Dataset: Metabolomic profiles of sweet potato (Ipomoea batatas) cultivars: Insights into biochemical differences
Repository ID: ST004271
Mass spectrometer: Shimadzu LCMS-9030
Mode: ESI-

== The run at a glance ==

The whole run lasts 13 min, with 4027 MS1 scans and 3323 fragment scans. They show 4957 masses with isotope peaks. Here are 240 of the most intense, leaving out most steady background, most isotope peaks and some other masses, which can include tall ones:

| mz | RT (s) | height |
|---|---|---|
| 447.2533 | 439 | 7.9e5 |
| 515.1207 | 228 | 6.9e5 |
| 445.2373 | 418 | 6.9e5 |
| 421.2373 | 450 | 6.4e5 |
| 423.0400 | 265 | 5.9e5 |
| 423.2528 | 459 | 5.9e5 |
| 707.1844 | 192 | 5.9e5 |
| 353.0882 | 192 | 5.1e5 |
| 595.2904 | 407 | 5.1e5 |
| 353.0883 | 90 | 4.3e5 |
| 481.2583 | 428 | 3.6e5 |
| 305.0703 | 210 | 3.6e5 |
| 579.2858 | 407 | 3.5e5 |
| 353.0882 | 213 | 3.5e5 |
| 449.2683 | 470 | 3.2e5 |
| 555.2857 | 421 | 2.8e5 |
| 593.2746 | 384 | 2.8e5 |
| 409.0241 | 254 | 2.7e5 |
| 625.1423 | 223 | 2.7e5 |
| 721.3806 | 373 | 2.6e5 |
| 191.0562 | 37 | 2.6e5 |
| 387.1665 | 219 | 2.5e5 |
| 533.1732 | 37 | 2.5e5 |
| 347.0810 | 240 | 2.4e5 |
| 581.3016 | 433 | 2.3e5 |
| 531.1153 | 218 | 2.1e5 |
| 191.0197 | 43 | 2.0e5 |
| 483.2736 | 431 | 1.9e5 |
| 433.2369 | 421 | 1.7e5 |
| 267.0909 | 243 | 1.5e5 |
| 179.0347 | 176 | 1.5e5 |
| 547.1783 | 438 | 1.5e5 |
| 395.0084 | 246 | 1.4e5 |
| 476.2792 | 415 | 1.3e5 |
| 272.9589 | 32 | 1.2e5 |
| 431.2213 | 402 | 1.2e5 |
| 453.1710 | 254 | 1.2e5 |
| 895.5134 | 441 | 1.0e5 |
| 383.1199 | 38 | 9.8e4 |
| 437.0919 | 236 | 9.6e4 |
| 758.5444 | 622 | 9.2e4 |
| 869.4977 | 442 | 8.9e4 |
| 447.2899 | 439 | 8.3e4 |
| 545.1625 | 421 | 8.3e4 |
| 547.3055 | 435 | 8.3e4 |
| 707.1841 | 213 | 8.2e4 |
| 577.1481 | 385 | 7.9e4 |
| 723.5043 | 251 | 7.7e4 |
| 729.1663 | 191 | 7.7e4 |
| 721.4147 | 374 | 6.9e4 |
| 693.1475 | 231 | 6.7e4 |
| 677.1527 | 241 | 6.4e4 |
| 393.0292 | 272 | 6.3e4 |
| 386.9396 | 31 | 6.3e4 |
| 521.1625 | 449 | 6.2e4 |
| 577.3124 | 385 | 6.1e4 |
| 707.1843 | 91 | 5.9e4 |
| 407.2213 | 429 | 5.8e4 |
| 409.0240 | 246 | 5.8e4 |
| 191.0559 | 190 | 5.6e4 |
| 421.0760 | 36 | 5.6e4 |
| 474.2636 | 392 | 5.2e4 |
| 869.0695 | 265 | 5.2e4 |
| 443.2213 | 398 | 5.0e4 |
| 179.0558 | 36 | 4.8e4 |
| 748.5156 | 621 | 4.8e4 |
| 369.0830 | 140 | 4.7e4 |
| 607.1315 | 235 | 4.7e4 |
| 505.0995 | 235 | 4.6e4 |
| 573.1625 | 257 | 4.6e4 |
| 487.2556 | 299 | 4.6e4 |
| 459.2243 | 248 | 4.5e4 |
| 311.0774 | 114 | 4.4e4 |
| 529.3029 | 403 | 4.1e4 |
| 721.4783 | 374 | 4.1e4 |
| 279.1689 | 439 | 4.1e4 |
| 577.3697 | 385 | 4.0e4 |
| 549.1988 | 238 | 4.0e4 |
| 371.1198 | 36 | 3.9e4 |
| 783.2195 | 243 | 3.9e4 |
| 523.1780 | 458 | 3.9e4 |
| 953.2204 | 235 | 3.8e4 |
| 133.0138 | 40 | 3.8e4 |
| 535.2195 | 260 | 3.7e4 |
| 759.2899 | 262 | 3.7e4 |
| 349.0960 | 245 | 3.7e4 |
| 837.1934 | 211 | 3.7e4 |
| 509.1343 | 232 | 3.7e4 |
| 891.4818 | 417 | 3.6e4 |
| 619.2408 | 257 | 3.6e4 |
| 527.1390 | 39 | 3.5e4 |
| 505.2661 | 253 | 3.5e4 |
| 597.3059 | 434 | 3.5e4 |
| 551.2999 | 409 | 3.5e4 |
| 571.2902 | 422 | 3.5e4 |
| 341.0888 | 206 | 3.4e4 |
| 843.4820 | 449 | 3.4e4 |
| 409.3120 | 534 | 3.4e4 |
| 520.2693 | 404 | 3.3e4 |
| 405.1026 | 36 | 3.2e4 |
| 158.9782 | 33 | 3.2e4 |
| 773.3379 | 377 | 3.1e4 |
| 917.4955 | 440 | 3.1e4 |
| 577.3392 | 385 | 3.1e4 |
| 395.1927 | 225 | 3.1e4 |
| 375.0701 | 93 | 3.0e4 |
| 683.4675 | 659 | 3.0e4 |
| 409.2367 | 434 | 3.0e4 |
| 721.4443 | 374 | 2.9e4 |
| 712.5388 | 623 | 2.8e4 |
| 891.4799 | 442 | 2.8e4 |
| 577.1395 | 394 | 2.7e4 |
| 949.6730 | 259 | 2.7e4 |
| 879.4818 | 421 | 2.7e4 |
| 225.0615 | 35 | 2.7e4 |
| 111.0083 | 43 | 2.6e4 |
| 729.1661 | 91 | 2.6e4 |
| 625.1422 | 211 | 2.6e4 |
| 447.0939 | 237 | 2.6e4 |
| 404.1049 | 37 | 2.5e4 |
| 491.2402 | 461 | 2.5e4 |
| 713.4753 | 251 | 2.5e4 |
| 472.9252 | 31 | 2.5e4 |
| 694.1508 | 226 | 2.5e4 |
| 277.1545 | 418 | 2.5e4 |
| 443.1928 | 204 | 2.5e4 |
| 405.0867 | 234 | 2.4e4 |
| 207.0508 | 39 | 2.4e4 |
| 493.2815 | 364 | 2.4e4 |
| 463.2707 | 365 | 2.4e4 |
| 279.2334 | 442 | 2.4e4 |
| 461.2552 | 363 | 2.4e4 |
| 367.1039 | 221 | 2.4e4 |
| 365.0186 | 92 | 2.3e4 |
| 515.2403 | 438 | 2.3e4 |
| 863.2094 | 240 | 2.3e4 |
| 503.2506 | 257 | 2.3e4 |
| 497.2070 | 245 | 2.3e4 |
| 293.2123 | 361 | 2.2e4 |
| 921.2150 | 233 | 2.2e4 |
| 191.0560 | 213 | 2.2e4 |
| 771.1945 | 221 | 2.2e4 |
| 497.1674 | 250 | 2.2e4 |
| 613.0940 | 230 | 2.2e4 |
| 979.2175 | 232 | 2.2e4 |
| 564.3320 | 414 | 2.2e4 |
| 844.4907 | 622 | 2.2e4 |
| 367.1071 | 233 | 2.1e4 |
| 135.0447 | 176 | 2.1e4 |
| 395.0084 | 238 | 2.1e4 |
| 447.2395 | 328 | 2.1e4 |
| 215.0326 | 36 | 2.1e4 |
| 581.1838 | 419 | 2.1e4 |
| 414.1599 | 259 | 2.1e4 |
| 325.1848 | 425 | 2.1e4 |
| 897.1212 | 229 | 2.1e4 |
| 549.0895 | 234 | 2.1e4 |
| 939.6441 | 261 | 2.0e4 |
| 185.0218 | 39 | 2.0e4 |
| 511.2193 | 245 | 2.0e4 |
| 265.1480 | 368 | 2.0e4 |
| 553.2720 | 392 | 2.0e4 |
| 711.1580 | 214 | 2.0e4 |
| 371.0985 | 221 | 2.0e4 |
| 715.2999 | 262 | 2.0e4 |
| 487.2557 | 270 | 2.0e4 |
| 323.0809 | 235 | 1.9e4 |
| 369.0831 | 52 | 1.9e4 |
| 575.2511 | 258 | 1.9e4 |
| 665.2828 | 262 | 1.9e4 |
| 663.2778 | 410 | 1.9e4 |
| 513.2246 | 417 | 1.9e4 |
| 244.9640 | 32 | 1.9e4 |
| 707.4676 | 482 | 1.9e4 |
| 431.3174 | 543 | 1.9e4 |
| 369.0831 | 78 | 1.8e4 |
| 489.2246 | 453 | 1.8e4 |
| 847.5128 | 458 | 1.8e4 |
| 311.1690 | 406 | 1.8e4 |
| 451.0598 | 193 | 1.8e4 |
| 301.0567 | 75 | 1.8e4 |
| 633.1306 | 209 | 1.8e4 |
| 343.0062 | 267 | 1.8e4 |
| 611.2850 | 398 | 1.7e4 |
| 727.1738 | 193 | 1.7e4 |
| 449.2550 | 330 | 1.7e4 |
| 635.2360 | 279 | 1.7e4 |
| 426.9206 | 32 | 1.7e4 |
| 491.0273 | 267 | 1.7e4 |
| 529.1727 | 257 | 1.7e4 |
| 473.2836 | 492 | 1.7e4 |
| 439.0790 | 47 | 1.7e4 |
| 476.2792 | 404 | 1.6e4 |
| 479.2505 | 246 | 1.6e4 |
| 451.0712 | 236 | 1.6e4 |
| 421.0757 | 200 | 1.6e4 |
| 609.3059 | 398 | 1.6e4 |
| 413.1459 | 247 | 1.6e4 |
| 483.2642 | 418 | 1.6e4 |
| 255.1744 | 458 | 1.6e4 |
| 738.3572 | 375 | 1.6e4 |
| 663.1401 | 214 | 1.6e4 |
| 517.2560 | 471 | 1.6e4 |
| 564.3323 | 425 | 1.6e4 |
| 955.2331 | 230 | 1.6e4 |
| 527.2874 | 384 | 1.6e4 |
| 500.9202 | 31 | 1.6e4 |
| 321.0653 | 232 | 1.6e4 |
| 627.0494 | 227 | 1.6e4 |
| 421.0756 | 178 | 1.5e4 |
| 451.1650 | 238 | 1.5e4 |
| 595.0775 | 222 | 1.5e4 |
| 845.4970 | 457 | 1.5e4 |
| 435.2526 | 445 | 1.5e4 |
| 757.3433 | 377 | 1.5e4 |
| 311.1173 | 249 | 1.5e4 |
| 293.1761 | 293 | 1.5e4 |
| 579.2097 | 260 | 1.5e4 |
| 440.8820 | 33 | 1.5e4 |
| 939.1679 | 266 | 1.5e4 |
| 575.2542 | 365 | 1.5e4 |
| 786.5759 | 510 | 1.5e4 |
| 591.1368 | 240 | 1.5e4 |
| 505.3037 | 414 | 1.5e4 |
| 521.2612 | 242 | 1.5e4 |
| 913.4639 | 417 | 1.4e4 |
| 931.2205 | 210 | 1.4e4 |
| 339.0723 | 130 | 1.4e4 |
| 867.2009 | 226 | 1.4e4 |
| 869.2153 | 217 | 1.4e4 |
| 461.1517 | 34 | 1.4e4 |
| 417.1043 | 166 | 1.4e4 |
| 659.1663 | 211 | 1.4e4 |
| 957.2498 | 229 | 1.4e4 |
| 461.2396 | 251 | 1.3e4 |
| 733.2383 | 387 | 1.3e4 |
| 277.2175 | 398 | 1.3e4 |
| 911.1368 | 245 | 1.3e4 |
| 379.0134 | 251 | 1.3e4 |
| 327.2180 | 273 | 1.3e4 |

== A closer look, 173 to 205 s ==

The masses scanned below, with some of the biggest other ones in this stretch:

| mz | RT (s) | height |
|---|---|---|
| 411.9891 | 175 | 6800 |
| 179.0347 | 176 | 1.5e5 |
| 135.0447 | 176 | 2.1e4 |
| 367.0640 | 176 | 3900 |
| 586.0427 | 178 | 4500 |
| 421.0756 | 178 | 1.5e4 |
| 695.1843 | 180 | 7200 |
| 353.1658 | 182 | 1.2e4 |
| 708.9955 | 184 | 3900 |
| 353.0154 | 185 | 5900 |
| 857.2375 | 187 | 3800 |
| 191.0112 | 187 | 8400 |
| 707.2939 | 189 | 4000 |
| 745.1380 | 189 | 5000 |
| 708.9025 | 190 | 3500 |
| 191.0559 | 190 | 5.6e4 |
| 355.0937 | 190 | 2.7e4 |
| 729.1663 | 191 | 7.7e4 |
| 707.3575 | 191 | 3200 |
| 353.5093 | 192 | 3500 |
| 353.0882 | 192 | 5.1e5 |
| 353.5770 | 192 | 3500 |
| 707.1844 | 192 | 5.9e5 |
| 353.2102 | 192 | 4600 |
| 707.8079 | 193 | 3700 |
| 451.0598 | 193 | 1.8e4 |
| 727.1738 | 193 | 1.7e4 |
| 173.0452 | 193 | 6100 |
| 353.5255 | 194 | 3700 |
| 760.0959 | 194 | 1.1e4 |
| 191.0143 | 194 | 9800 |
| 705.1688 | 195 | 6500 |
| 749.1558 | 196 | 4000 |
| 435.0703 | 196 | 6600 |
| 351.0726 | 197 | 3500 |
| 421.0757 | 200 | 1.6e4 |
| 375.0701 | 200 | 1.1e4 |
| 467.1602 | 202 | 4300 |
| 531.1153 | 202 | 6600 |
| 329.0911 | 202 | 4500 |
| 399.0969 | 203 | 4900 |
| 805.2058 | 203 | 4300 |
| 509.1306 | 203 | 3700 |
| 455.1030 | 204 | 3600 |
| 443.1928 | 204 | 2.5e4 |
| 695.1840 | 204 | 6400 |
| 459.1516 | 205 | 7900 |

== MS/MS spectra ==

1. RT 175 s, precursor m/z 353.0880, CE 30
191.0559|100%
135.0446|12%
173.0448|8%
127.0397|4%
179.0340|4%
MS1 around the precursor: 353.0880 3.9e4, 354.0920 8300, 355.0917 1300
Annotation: [M-H]-, C16H18O9, O=C(C=Cc1ccc(O)c(O)c1)OC1CC(O)(C(=O)O)CC(O)C1O, Chlorogenic Acid [level 2].
Peaks:
m/z 191.0559 C7H11O6- quinate
m/z 173.0448 C7H9O5- (*C1CC(O)(C(=O)O)CC(O)C1O)
m/z 135.0446 C8H7O2- (*C=Cc1ccc(O)c(O)c1)
m/z 127.0397 C6H7O3-

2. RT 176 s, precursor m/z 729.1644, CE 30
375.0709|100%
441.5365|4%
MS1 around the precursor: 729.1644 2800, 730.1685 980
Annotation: Elutes with scan 1, and the two masses fit one molecule, C16H18O9, as [M-H]- there and [2M+Na-2H]- here. The ion is then C32H34NaO18-.

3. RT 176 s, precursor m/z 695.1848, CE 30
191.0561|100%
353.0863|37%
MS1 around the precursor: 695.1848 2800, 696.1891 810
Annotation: Likely formula C31H36O18 ([M-H]-, ion C31H35O18-). A better scan would help confirm this. (p = 0.73).
Peaks:
m/z 353.0863 C16H17O9-
m/z 191.0561 C7H11O6-

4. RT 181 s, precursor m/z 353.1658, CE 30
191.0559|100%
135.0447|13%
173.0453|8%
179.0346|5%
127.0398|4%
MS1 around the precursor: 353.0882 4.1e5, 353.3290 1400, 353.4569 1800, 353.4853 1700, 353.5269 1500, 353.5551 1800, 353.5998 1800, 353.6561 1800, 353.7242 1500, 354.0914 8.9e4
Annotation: Ranked ion formulas (unconfirmed): C15H29O7S- 0.10. The spectrum may be mixed.

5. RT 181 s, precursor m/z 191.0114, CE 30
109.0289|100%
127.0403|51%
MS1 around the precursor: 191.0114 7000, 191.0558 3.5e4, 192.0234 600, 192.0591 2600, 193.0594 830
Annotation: Best ion formula, uncertain: C7H8ClO4-. (p = 0.52) The spectrum may be mixed.
Peaks:
m/z 127.0403 C6H7O3- loss of CHClO
m/z 109.0289 C6H5O2- loss of CH3ClO2

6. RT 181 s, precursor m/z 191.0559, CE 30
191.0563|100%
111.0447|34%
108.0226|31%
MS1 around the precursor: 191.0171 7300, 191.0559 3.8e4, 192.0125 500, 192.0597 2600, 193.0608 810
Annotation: Elutes with scan 1, whose fragments include this mass, so it may be a piece formed before the scan. Without that clue: Ion formula C7H11O6-; adduct and structure open. A better scan would help confirm this. (p = 0.95).
Peaks:
m/z 191.0563 C7H11O6- precursor
m/z 111.0447 C6H7O2- loss of CH4O4
m/z 108.0226 C6H4O2-•

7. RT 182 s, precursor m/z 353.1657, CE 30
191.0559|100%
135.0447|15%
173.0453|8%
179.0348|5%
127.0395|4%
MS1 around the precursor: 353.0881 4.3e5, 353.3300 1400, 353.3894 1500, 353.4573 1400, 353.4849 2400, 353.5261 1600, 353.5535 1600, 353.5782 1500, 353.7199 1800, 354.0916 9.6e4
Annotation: Ranked ion formulas (unconfirmed): C15H29O7S- 0.34. The spectrum may be mixed.

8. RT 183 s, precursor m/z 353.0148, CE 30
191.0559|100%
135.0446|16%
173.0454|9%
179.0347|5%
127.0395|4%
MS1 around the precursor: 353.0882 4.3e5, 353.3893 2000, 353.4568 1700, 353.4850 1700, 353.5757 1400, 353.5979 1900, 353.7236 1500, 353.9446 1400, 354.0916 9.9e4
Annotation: Ranked ion formulas (unconfirmed): C15H13O6S2- 0.25. The spectrum may be mixed.

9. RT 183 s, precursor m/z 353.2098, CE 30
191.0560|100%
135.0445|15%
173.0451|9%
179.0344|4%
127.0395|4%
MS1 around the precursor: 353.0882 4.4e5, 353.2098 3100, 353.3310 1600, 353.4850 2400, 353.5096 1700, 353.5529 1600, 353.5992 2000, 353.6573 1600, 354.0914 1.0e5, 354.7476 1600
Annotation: Ranked ion formulas (unconfirmed): C16H34O6P- 0.79. Top candidate: [M-H]- of C16H35O6P. The spectrum may be mixed.

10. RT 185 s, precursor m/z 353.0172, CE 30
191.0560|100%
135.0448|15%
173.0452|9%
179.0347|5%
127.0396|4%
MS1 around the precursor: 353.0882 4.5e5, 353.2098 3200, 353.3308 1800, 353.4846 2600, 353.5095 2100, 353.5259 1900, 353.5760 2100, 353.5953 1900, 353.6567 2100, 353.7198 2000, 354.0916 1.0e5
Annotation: Ranked ion formulas (unconfirmed): C15H13O6S2- 0.51. Top candidate: [M-H]- of C15H14O6S2. Assuming C15H13O6S2-: fragment formulas: 179.0347 C9H7O4-, 173.0452 C7H9O5-, 135.0448 C8H7O2-. The spectrum may be mixed.

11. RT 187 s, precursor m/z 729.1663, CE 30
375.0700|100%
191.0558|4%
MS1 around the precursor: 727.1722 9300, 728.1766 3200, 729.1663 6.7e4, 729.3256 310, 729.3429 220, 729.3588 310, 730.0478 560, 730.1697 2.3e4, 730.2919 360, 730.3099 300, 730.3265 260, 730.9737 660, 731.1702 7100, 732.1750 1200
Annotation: Appears at about the same time as scan 1, and the two masses fit one molecule, C16H18O9, as [M-H]- there and [2M+Na-2H]- here. That would make the ion C32H34NaO18-.
Peaks:
m/z 375.0700 C16H16NaO9-

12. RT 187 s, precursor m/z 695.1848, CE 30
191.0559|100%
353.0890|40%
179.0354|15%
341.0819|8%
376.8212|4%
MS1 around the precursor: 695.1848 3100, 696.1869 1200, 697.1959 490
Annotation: Likely formula C31H36O18 ([M-H]-, ion C31H35O18-). (p = 0.78).
Peaks:
m/z 353.0890 C16H17O9-
m/z 341.0819 C22H13O4-
m/z 191.0559 C7H11O6-
m/z 179.0354 C9H7O4-

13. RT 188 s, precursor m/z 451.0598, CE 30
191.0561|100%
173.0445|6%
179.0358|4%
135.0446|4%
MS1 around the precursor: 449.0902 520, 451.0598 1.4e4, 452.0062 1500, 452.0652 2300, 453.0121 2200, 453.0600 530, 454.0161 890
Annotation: Ranked ion formulas (unconfirmed): C14H19N4O9S2- 0.10.

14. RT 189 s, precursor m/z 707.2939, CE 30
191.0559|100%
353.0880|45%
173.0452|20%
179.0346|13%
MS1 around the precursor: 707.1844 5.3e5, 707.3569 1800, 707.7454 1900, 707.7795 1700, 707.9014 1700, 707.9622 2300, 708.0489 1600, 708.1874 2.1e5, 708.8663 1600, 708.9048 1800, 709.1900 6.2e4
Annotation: Ranked ion formulas (unconfirmed): C35H47O15- 0.88. Top candidate: [M-H]- of C35H48O15. Assuming C35H47O15-: assigned ions: 353.0880 C16H17O9-, 191.0559 C7H11O6-, 179.0346 C9H7O4-, 173.0452 C7H9O5-. The spectrum may be mixed.

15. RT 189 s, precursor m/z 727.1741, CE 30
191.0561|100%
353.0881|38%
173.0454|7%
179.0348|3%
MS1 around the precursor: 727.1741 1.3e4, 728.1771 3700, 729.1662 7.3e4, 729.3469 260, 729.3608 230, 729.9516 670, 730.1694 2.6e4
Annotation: Ranked ion formulas (unconfirmed): C31H35O20- 0.85. Top candidate: [M-H]- of C31H36O20. Assuming C31H35O20-: fragment formulas: 353.0881 C16H17O9-, 191.0561 C7H11O6-, 173.0454 C7H9O5-.

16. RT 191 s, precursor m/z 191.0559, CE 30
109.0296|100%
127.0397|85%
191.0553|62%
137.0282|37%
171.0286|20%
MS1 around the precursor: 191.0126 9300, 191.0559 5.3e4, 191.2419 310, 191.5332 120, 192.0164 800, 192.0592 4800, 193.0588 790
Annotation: This mass peaks at the same time as that of scan 1, whose fragments include this mass, so it may be a piece broken off in the ion source. Going by this scan only: [M-H]- of C7H12O6; a weak lead is Quinic acid, O=C(O)C1(O)CC(O)C(O)C(O)C1 or something close to it. (p = 0.60). Likely class: Organooxygen compounds.
Peaks:
m/z 191.0553 C7H11O6- precursor
m/z 127.0397 C6H7O3- loss of CH2O2 + H2O
m/z 109.0296 C6H5O2-
Possible structures (probability):
Quinic acid, O=C(O)C1(O)CC(O)C(O)C(O)C1 as [M-H]-, p=0.41
Conduritol, OC1C=CC(O)C(O)C1O as [M+HCOO]-, p=0.16
4-hydroxymethylcyclopent-4-ene-1,2,3-triol, OCC1=CC(O)C(O)C1O as [M+HCOO]-, p=0.12
2,3,4,5,6-pentahydroxycyclohexane-1-carbaldehyde, O=CC1C(O)C(O)C(O)C(O)C1O as [M-H]-, p=0.06
something else, p=0.25

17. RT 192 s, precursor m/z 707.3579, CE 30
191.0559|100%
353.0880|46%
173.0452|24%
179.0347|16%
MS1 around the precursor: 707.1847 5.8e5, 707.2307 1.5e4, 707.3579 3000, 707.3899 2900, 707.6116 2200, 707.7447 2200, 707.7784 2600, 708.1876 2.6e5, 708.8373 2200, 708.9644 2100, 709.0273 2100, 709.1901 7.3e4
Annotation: Ranked ion formulas (unconfirmed): C37H56O11P- 0.80. Top candidate: [M-H]- of C37H57O11P. Assuming C37H56O11P-: assigned ions: 191.0559 C7H11O6-, 179.0347 C9H7O4-, 173.0452 C7H9O5-. The spectrum may be mixed.

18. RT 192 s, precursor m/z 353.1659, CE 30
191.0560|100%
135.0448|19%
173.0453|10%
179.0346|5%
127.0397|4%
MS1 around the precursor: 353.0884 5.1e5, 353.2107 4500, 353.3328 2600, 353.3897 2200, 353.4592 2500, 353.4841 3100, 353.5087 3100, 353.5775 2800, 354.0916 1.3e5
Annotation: Ranked ion formulas (unconfirmed): C15H29O7S- 0.32. The spectrum may be mixed.

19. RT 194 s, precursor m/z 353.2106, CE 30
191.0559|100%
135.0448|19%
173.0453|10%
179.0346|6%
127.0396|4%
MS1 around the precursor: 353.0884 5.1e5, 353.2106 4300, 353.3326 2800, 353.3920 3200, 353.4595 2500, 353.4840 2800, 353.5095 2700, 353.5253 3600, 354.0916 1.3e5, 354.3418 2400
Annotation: Ranked ion formulas (unconfirmed): C16H34O6P- 0.88. Top candidate: [M-H]- of C16H35O6P. Assuming C16H34O6P-: fragment formulas: 135.0448 C8H7O2-, 127.0396 C6H7O3-. The spectrum may be mixed.

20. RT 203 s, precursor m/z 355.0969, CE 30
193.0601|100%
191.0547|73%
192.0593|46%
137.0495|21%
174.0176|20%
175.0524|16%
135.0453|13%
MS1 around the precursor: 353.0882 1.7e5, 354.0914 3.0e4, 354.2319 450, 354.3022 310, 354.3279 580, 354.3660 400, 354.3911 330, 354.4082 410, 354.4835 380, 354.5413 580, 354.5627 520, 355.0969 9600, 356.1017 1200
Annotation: Best ion formula, uncertain: C16H17O9-. The selected precursor is its M+2 isotope peak.

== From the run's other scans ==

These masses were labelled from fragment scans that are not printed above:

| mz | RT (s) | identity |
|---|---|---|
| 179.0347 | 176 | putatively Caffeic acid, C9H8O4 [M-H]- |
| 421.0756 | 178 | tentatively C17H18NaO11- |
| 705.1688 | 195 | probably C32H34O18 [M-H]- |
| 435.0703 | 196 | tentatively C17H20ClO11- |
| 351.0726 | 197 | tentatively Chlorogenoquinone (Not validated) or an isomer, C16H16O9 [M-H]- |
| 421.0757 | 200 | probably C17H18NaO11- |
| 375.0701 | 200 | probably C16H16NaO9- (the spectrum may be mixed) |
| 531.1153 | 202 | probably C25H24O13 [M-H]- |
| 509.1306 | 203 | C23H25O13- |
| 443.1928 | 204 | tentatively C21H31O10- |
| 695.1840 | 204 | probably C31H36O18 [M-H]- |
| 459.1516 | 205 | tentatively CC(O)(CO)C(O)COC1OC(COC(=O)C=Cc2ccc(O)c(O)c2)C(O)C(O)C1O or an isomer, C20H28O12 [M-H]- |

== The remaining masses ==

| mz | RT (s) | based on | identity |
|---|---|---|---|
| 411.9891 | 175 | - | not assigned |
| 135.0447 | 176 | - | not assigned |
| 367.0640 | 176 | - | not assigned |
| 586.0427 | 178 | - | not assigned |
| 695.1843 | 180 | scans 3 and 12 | probably C31H36O18 [M-H]- |
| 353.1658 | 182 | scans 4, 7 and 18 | not assigned |
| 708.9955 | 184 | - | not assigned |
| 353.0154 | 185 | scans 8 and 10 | not assigned |
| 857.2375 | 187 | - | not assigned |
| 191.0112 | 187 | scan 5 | tentatively C7H8ClO4- (the spectrum may be mixed) |
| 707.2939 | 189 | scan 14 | not assigned |
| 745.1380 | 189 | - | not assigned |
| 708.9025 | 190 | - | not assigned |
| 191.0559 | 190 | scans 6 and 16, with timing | tentatively Quinic acid or an isomer, C7H12O6 [M-H]-, though it may just be an in-source fragment of the molecule that gives 353.0882 (putatively Chlorogenic Acid) |
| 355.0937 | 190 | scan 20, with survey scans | probably an isotope peak of 353.0882 |
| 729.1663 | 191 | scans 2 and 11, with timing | probably [2M+Na-2H]- of the molecule that gives 353.0882 (putatively Chlorogenic Acid) |
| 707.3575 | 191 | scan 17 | not assigned |
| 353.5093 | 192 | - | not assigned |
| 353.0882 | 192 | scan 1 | putatively Chlorogenic Acid, C16H18O9 [M-H]- |
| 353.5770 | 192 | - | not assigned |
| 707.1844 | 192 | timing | probably [2M-H]- of the molecule that gives 353.0882 (putatively Chlorogenic Acid) |
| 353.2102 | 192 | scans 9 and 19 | not assigned |
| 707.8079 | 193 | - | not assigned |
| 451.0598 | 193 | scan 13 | not assigned |
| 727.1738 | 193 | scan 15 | not assigned |
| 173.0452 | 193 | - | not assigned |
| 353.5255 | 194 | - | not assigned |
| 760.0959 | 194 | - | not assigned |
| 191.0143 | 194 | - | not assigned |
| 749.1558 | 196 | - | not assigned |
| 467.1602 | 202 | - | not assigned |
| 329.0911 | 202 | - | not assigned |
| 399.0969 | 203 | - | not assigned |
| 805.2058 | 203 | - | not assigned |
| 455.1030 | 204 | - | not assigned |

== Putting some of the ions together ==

- At 192 s, 3 masses probably come from one molecule, putatively Chlorogenic Acid (C16H18O9): 353.0882 [M-H]-, 707.1844 [2M-H]- and 729.1663 [2M+Na-2H]-.